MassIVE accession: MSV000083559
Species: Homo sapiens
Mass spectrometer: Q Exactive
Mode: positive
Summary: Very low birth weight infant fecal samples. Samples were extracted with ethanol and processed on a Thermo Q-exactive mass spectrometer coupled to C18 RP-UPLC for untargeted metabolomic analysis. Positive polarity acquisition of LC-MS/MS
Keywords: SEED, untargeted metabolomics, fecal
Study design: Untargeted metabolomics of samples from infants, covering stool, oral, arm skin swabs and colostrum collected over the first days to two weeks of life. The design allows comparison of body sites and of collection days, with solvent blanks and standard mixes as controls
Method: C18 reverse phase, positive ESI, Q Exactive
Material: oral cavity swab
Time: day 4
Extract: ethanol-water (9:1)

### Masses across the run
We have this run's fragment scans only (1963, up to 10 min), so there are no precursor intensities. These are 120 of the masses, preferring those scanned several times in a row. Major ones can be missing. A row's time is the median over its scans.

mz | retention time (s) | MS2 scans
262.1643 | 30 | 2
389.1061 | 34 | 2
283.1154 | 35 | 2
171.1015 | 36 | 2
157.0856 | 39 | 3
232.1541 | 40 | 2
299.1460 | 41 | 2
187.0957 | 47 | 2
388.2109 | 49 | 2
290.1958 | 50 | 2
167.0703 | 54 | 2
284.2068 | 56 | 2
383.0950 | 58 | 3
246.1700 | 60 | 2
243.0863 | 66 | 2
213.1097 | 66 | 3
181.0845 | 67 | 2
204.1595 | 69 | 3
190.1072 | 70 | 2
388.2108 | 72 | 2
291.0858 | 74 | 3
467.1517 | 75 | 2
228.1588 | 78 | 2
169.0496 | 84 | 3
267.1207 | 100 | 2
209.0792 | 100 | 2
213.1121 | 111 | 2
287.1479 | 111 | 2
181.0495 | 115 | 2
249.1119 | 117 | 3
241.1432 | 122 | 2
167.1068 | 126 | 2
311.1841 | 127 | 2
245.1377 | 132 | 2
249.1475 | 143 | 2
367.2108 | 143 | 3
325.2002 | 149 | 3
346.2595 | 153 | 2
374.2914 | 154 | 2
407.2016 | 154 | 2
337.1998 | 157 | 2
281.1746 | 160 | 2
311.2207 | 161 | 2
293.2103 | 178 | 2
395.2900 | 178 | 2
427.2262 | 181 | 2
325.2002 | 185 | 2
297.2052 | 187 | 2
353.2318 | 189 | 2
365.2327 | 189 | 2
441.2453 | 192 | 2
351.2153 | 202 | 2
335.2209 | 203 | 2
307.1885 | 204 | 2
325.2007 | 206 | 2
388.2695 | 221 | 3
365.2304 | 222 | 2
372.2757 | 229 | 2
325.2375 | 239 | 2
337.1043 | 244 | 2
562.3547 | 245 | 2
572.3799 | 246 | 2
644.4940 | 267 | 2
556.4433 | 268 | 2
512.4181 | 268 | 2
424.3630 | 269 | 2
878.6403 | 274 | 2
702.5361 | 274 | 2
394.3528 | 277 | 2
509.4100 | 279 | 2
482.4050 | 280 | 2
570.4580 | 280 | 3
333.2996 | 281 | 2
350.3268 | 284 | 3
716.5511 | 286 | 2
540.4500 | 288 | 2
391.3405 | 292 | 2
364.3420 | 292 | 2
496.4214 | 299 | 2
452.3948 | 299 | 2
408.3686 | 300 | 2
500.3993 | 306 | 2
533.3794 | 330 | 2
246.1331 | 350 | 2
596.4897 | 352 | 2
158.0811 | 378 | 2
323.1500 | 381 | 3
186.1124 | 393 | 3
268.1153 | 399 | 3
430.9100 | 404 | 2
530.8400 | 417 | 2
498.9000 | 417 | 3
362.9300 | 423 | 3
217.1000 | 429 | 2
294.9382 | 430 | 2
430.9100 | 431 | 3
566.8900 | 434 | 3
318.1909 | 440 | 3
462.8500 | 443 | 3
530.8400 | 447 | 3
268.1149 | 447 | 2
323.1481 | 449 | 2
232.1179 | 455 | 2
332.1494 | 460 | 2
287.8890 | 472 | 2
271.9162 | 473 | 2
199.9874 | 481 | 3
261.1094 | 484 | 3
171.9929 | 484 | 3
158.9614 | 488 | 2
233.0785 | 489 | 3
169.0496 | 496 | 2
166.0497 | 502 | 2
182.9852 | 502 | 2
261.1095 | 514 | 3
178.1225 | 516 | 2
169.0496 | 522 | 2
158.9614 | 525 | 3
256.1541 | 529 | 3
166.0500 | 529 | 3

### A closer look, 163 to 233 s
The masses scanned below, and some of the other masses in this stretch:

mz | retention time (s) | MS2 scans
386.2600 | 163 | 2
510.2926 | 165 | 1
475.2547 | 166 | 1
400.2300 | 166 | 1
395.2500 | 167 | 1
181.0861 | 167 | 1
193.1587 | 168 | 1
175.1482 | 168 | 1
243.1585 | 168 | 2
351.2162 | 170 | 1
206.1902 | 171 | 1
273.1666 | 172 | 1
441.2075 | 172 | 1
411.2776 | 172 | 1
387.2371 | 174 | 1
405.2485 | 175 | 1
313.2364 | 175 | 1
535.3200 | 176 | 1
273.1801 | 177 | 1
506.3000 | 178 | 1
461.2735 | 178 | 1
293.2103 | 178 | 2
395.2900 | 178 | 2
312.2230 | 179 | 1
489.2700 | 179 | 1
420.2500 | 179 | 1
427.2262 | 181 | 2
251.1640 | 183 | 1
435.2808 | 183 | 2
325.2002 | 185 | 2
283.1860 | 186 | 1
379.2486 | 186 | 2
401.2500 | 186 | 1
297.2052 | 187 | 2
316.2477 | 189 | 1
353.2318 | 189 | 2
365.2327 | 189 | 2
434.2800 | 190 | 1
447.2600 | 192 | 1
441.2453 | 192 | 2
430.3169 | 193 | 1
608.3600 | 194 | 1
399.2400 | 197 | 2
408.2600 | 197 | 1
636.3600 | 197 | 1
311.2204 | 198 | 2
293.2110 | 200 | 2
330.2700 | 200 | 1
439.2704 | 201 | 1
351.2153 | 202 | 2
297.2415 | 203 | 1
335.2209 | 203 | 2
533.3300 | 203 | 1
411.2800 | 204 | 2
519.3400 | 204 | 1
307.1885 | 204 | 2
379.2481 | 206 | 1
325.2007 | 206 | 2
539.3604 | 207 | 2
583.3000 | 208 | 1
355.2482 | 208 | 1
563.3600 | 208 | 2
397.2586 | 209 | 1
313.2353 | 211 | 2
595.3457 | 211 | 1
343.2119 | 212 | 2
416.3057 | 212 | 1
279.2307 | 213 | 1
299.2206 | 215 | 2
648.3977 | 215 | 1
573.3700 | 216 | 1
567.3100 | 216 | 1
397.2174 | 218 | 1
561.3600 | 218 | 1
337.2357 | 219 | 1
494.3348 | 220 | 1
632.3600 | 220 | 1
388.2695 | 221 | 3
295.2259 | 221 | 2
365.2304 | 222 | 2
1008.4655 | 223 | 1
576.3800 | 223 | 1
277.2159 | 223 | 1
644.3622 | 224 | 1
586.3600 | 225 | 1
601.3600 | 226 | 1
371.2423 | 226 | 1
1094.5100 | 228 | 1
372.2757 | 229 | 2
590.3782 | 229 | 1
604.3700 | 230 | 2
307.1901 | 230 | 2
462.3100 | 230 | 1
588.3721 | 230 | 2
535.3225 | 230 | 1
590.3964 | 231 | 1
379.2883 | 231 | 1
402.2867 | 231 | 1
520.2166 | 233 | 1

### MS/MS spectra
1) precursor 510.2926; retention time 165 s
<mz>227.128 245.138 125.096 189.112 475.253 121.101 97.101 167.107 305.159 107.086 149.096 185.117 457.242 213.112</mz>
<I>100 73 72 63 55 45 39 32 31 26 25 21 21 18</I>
Likely formula C23H40O11 ([M+NH4]+, ion C23H44NO11+).
Assigned peaks: 97.101 C7H13+; 107.086 C8H11+; 149.096 C10H13O+; 167.107 C10H15O2+; 185.117 C10H17O3+; 189.112 C9H17O4+; 213.112 C11H17O4+; 227.128 C12H19O4+; 245.138 C12H21O5+; 305.159 C14H25O7+; 457.242 C23H37O9+; 475.253 C23H39O10+

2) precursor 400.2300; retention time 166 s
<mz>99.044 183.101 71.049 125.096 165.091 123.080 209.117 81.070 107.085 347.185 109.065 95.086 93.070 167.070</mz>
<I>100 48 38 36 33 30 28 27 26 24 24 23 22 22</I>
Likely formula C20H30O7 ([M+NH4]+, ion C20H34NO7+).
Assigned peaks: 71.049 C4H7O+; 81.070 C6H9+; 93.070 C7H9+; 95.086 C7H11+; 99.044 C5H7O2+; 107.085 C8H11+; 109.065 C7H9O+; 165.091 C10H13O2+; 167.070 C9H11O3+; 183.101 C10H15O3+; 209.117 C12H17O3+; 347.185 C20H27O5+

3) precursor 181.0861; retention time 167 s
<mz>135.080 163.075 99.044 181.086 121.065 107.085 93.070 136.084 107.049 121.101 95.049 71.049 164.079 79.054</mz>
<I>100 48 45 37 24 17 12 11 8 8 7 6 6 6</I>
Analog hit: Phloroglucinol | Oc1cc(O)cc(O)c1 | [M+H]+ | delta +54.0470 | +C4H6. Likely C10H12O3, observed as [M+H]+. The scaffold is a hypothesis.
Assigned peaks: 71.049 C4H7O+; 99.044 C5H7O2+; 107.085 C8H11+; 121.065 C8H9O+; 163.075 C10H11O2+; 181.086 C10H13O3+ (precursor)

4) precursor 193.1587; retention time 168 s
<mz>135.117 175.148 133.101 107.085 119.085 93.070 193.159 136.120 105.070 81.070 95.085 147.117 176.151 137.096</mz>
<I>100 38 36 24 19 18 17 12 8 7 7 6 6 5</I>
Composition C13H21O+; not identified further.
Assigned peaks: 81.070 C6H9+; 93.070 C7H9+; 95.085 C7H11+; 105.070 C8H9+; 107.085 C8H11+; 119.085 C9H11+; 135.117 C10H15+; 137.096 C9H13O+; 147.117 C11H15+; 175.148 C13H19+; 193.159 C13H21O+ (precursor)

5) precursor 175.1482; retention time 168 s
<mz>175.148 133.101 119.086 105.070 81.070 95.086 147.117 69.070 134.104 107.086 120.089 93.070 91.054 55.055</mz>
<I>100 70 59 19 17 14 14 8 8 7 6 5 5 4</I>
Composition C13H19+; not identified further.
Assigned peaks: 55.055 C4H7+; 69.070 C5H9+; 81.070 C6H9+; 91.054 C7H7+; 93.070 C7H9+; 95.086 C7H11+; 105.070 C8H9+; 107.086 C8H11+; 119.086 C9H11+; 147.117 C11H15+; 175.148 C13H19+ (precursor)

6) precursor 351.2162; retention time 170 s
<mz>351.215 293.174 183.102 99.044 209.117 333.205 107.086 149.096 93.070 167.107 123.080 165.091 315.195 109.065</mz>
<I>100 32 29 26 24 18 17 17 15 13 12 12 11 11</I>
Composition C20H31O5+; not identified further.
Assigned peaks: 93.070 C7H9+; 99.044 C5H7O2+; 107.086 C8H11+; 109.065 C7H9O+; 149.096 C10H13O+; 165.091 C10H13O2+; 167.107 C10H15O2+; 183.102 C10H15O3+; 209.117 C12H17O3+; 293.174 C17H25O4+; 315.195 C20H27O3+; 333.205 C20H29O4+; 351.215 C20H31O5+ (precursor)

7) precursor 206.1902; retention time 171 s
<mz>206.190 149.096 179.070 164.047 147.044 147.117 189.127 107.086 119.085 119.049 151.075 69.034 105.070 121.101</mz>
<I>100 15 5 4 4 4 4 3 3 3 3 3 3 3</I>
Ion formula probably C14H24N+.

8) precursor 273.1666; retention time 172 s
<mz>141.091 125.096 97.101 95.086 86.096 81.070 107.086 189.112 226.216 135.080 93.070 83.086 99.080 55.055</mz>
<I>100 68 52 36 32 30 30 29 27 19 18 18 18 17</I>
Fragments with one fitting formula: 107.086 C8H11+, 97.101 C7H13+, 95.086 C7H11+, 93.070 C7H9+, 83.086 C6H11+, 81.070 C6H9+, 55.055 C4H7+.

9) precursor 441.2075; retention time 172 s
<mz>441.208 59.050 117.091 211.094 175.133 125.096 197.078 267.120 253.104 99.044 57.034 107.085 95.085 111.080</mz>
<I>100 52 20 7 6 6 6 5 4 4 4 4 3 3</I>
Likely formula C20H34O9 ([M+Na]+, ion C20H34NaO9+).
Assigned peaks: 57.034 C3H5O+; 59.050 C3H7O+; 95.085 C7H11+; 99.044 C5H7O2+; 107.085 C8H11+; 111.080 C7H11O+; 117.091 C6H13O2+; 175.133 C9H19O3+; 197.078 C8H14NaO4+; 211.094 C9H16NaO4+; 253.104 C11H18NaO5+; 267.120 C12H20NaO5+; 441.208 C20H34NaO9+ (precursor)

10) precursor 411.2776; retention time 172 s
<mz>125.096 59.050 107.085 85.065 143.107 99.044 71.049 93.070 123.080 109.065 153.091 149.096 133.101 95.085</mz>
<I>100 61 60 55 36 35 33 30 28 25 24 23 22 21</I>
Fragments with one fitting formula: 107.085 C8H11+, 95.085 C7H11+, 93.070 C7H9+, 71.049 C4H7O+, 59.050 C3H7O+.

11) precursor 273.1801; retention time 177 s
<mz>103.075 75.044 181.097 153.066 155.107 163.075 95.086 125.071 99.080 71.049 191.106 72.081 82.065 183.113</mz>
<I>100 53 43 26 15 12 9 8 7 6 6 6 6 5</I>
Ion formula probably C13H25N2O4+.
Assigned peaks: 71.049 C4H7O+; 72.081 C4H10N+; 75.044 C3H7O2+; 82.065 C5H8N+; 95.086 C7H11+; 99.080 C6H11O+; 103.075 C5H11O2+; 125.071 C6H9N2O+; 155.107 C9H15O2+; 163.075 C10H11O2+; 183.113 C9H15N2O2+; 191.106 C12H15O2+

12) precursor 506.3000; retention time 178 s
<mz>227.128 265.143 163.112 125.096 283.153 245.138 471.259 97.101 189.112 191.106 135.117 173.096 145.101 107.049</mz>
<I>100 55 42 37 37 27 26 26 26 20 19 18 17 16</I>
Ion formula probably C24H44NO10+.
Assigned peaks: 97.101 C7H13+; 107.049 C7H7O+; 135.117 C10H15+; 145.101 C11H13+; 163.112 C11H15O+; 173.096 C12H13O+; 189.112 C9H17O4+; 191.106 C12H15O2+; 227.128 C12H19O4+; 245.138 C12H21O5+; 265.143 C15H21O4+; 283.153 C15H23O5+; 471.259 C24H39O9+

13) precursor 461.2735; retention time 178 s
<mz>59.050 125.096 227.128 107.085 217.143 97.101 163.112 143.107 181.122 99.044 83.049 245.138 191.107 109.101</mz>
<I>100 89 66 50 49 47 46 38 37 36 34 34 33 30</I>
Formula candidates: C23H41O9+ 0.84. If right, neutral C23H40O9, [M+H]+. Assuming C23H41O9+: peaks explained: 245.138 C12H21O5+, 227.128 C12H19O4+, 217.143 C11H21O4+, 191.107 C12H15O2+, 181.122 C11H17O2+, 163.112 C11H15O+, 143.107 C8H15O2+, 109.101 C8H13+, 107.085 C8H11+, 99.044 C5H7O2+, 97.101 C7H13+, 83.049 C5H7O+, 59.050 C3H7O+.

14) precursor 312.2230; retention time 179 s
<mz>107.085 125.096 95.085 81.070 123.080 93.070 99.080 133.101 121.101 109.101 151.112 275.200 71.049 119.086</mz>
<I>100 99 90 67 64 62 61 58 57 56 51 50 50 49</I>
Fragments with one fitting formula: 109.101 C8H13+, 107.085 C8H11+, 95.085 C7H11+, 93.070 C7H9+, 81.070 C6H9+, 71.049 C4H7O+.

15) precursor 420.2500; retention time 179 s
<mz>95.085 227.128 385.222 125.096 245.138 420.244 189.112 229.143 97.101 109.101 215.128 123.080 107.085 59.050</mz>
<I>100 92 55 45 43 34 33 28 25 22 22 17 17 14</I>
Fragments with one fitting formula: 109.101 C8H13+, 107.085 C8H11+, 97.101 C7H13+, 95.085 C7H11+, 59.050 C3H7O+.

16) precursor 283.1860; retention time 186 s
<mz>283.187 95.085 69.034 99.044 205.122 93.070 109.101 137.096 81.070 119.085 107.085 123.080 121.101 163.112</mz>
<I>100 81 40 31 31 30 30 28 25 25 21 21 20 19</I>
Fragments with one fitting formula: 81.070 C6H9+, 69.034 C4H5O+. Formula candidates: C11H27N2O6+ 0.20.

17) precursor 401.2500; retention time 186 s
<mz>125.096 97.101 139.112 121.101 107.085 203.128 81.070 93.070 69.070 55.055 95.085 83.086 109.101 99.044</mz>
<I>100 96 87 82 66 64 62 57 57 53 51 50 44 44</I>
Fragments with one fitting formula: 109.101 C8H13+, 107.085 C8H11+, 97.101 C7H13+, 95.085 C7H11+, 93.070 C7H9+, 83.086 C6H11+, 81.070 C6H9+, 69.070 C5H9+, 55.055 C4H7+.

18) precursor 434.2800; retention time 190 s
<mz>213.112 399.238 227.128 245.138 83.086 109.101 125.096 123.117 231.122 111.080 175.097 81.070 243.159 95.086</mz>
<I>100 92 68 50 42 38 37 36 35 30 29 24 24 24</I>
Fragments with one fitting formula: 123.117 C9H15+, 109.101 C8H13+, 95.086 C7H11+, 83.086 C6H11+, 81.070 C6H9+.

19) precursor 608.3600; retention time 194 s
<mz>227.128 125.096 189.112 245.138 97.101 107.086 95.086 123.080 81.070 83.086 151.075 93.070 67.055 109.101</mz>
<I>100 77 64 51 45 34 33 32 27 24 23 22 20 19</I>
Ion formula probably C29H54NO12+.
Assigned peaks: 67.055 C5H7+; 81.070 C6H9+; 83.086 C6H11+; 93.070 C7H9+; 95.086 C7H11+; 97.101 C7H13+; 107.086 C8H11+; 109.101 C8H13+; 151.075 C9H11O2+; 189.112 C9H17O4+; 227.128 C12H19O4+; 245.138 C12H21O5+

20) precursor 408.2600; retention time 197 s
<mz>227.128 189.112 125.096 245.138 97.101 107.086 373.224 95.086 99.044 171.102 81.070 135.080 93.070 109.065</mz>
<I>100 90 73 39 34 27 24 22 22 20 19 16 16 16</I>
Losses from the precursor: H2O + NH3 to 373.224. Fragments with one fitting formula: 171.102 C9H15O3+, 107.086 C8H11+, 97.101 C7H13+, 95.086 C7H11+, 93.070 C7H9+, 81.070 C6H9+. Formula candidates: C19H38NO8+ 0.42.

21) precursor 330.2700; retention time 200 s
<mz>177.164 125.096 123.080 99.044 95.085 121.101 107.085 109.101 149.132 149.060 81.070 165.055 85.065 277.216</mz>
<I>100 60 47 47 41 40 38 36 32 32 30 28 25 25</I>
Fragments with one fitting formula: 109.101 C8H13+, 107.085 C8H11+, 95.085 C7H11+, 81.070 C6H9+.

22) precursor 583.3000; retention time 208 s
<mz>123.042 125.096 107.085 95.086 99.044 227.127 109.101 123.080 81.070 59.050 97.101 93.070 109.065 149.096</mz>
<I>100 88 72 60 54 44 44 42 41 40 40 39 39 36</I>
Fragments with one fitting formula: 109.101 C8H13+, 107.085 C8H11+, 97.101 C7H13+, 95.086 C7H11+, 93.070 C7H9+, 81.070 C6H9+, 59.050 C3H7O+.

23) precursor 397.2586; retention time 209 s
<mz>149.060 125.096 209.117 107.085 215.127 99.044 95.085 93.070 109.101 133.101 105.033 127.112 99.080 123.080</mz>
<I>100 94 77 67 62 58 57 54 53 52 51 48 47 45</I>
Likely formula C22H36O6 ([M+H]+, ion C22H37O6+).
Assigned peaks: 93.070 C7H9+; 95.085 C7H11+; 99.044 C5H7O2+; 99.080 C6H11O+; 105.033 C7H5O+; 107.085 C8H11+; 109.101 C8H13+; 127.112 C8H15O+; 149.060 C9H9O2+; 209.117 C12H17O3+; 215.127 C11H19O4+

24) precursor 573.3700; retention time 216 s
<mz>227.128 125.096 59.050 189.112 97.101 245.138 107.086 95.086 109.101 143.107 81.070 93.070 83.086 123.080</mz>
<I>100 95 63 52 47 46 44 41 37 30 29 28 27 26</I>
Fragments with one fitting formula: 109.101 C8H13+, 107.086 C8H11+, 97.101 C7H13+, 95.086 C7H11+, 93.070 C7H9+, 83.086 C6H11+, 81.070 C6H9+, 59.050 C3H7O+. Formula candidates: C34H54O5P+ 0.17.

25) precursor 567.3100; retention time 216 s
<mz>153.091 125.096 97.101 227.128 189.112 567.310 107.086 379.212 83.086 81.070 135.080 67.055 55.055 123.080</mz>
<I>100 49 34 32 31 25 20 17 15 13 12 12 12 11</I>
Fragments with one fitting formula: 107.086 C8H11+, 97.101 C7H13+, 83.086 C6H11+, 81.070 C6H9+, 67.055 C5H7+, 55.055 C4H7+. Formula candidates: C37H43O5+ 0.26; C28H48NaO10+ 0.08.

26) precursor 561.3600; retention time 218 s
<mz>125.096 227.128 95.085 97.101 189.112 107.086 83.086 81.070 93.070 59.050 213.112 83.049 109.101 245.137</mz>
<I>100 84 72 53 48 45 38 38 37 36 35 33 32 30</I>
Fragments with one fitting formula: 109.101 C8H13+, 107.086 C8H11+, 97.101 C7H13+, 95.085 C7H11+, 93.070 C7H9+, 83.086 C6H11+, 81.070 C6H9+, 59.050 C3H7O+. Formula candidates: C29H53O10+ 0.18; C36H49O5+ 0.12.

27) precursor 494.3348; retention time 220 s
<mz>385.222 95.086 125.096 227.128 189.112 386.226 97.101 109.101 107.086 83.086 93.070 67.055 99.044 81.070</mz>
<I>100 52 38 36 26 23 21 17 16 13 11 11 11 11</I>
Fragments with one fitting formula: 109.101 C8H13+, 107.086 C8H11+, 97.101 C7H13+, 95.086 C7H11+, 93.070 C7H9+, 83.086 C6H11+, 81.070 C6H9+, 67.055 C5H7+.

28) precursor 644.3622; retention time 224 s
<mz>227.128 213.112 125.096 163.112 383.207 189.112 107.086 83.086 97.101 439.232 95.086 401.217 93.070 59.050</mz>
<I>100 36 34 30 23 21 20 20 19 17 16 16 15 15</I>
Fragments with one fitting formula: 107.086 C8H11+, 97.101 C7H13+, 95.086 C7H11+, 93.070 C7H9+, 83.086 C6H11+, 59.050 C3H7O+. Formula candidates: C32H54NO12+ 0.16.

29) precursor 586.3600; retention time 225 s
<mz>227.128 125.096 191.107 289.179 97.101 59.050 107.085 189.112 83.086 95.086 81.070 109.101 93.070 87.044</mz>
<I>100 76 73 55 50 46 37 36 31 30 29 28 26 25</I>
Ion formula probably C30H52NO10+. This ion alone may not settle the call.
Assigned peaks: 59.050 C3H7O+; 81.070 C6H9+; 83.086 C6H11+; 87.044 C4H7O2+; 93.070 C7H9+; 95.086 C7H11+; 97.101 C7H13+; 107.085 C8H11+; 109.101 C8H13+; 189.112 C9H17O4+; 191.107 C12H15O2+; 227.128 C12H19O4+; 289.179 C18H25O3+

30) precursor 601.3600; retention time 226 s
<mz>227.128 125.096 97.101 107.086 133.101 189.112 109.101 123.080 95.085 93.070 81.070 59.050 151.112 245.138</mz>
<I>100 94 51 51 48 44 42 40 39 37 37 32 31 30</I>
Ion formula probably C31H53O11+. This ion alone may not settle the call.
Assigned peaks: 59.050 C3H7O+; 81.070 C6H9+; 93.070 C7H9+; 95.085 C7H11+; 97.101 C7H13+; 107.086 C8H11+; 109.101 C8H13+; 151.112 C10H15O+; 189.112 C9H17O4+; 227.128 C12H19O4+; 245.138 C12H21O5+

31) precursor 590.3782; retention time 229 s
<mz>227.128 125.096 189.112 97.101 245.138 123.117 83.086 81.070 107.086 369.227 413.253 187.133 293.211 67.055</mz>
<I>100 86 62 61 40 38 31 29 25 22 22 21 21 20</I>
Fragments with one fitting formula: 123.117 C9H15+, 107.086 C8H11+, 97.101 C7H13+, 83.086 C6H11+, 81.070 C6H9+, 67.055 C5H7+. Formula candidates: C32H52N3O7+ 0.11.

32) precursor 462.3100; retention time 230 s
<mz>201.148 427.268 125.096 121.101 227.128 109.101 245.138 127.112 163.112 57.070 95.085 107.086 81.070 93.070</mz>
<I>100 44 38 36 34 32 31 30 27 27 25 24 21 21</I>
Fragments with one fitting formula: 109.101 C8H13+, 107.086 C8H11+, 95.085 C7H11+, 93.070 C7H9+, 81.070 C6H9+, 57.070 C4H9+.

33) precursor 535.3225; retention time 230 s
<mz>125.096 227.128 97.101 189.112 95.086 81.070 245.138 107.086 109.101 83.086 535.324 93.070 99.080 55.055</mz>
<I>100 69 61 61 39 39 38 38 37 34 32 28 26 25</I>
Fragments with one fitting formula: 109.101 C8H13+, 107.086 C8H11+, 97.101 C7H13+, 95.086 C7H11+, 93.070 C7H9+, 83.086 C6H11+, 81.070 C6H9+, 55.055 C4H7+. Formula candidates: C25H47N2O10+ 0.10.

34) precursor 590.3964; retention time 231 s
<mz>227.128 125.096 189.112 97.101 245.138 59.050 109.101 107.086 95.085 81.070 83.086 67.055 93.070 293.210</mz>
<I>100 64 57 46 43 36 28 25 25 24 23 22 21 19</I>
Fragments with one fitting formula: 109.101 C8H13+, 107.086 C8H11+, 97.101 C7H13+, 95.085 C7H11+, 93.070 C7H9+, 83.086 C6H11+, 81.070 C6H9+, 67.055 C5H7+, 59.050 C3H7O+.

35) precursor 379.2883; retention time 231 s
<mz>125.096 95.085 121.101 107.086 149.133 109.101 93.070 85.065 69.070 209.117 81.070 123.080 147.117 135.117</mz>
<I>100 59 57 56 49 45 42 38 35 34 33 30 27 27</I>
Fragments with one fitting formula: 149.133 C11H17+, 147.117 C11H15+, 135.117 C10H15+, 109.101 C8H13+, 107.086 C8H11+, 95.085 C7H11+, 93.070 C7H9+, 81.070 C6H9+, 69.070 C5H9+. Formula candidates: C20H43O4S+ 0.37.

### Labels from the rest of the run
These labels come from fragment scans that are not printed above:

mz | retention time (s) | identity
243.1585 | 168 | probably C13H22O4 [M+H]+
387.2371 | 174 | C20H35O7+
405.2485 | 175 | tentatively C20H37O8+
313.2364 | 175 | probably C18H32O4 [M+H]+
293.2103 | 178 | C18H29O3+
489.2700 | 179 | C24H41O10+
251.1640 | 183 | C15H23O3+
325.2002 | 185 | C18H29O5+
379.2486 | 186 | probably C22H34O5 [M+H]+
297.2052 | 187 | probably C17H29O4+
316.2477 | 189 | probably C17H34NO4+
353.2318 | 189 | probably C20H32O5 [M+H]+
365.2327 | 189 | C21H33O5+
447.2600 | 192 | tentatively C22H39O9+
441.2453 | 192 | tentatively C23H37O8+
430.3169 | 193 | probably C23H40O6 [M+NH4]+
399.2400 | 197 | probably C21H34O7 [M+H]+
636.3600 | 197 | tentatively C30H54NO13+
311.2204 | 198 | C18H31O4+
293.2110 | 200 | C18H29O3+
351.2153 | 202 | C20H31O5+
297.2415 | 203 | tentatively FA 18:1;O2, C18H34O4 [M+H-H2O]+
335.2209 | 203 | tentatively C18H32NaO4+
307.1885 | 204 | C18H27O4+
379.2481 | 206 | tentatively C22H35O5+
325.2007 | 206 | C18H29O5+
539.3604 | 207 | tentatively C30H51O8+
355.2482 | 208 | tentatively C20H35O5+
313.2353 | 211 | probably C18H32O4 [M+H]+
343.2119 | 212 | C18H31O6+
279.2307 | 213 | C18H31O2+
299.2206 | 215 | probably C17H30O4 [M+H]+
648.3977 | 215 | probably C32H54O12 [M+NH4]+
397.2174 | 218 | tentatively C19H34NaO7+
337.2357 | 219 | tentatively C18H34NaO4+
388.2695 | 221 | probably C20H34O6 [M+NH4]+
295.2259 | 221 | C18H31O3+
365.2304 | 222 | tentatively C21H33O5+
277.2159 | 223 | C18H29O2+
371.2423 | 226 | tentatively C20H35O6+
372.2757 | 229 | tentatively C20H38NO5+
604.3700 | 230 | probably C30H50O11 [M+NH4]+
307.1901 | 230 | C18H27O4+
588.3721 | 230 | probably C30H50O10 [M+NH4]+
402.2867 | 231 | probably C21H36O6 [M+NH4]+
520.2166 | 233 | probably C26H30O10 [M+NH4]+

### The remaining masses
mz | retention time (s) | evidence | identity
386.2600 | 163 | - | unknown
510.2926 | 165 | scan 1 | probably C23H40O11 [M+NH4]+
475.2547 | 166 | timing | probably [M+H-H2O]+ of the molecule that gives 510.2926 (C23H40O11)
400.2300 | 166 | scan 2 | probably C20H30O7 [M+NH4]+
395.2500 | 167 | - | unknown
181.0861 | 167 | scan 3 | probably C10H12O3 [M+H]+
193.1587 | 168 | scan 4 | C13H21O+
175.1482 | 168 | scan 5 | C13H19+
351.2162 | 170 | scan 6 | C20H31O5+
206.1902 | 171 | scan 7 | tentatively C14H24N+
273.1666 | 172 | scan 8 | unknown
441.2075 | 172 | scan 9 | probably C20H34O9 [M+Na]+
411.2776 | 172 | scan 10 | unknown
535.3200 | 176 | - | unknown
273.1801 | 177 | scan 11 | tentatively C13H25N2O4+
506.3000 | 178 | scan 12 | tentatively C24H44NO10+
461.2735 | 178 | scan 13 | unknown
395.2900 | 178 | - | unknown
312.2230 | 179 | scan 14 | unknown
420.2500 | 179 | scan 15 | unknown
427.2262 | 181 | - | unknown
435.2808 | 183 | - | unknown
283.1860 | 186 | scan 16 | unknown
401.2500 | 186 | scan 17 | unknown
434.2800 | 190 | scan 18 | unknown
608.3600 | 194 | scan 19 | tentatively C29H54NO12+
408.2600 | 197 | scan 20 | unknown
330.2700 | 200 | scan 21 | unknown
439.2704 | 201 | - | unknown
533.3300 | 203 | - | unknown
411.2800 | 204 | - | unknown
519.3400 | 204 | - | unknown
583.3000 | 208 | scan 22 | unknown
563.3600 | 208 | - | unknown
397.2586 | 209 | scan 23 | probably C22H36O6 [M+H]+
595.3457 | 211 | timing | probably [M+H-2H2O]+ of the molecule that gives 648.3977 (C32H54O12)
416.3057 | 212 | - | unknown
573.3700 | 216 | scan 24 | unknown
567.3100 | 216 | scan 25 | unknown
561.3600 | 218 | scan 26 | unknown
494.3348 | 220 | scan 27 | unknown
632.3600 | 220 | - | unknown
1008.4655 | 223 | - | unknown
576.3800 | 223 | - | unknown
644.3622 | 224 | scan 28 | unknown
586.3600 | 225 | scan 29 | tentatively C30H52NO10+
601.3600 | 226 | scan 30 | tentatively C31H53O11+
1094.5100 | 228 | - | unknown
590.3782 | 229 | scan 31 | unknown
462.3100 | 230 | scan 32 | unknown
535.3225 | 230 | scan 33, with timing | probably [M+H-2H2O]+ of the molecule that gives 588.3721 (C30H50O10)
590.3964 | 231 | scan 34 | unknown
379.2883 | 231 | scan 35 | unknown

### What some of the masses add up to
- At 165 s, 2 masses probably come from one molecule, C23H40O11: 510.2926 [M+NH4]+ and 475.2547 [M+H-H2O]+.
- At 215 s, 2 masses probably come from one molecule, C32H54O12: 648.3977 [M+NH4]+ and 595.3457 [M+H-2H2O]+.
- At 230 s, 2 masses probably come from one molecule, C30H50O10: 588.3721 [M+NH4]+ and 535.3225 [M+H-2H2O]+.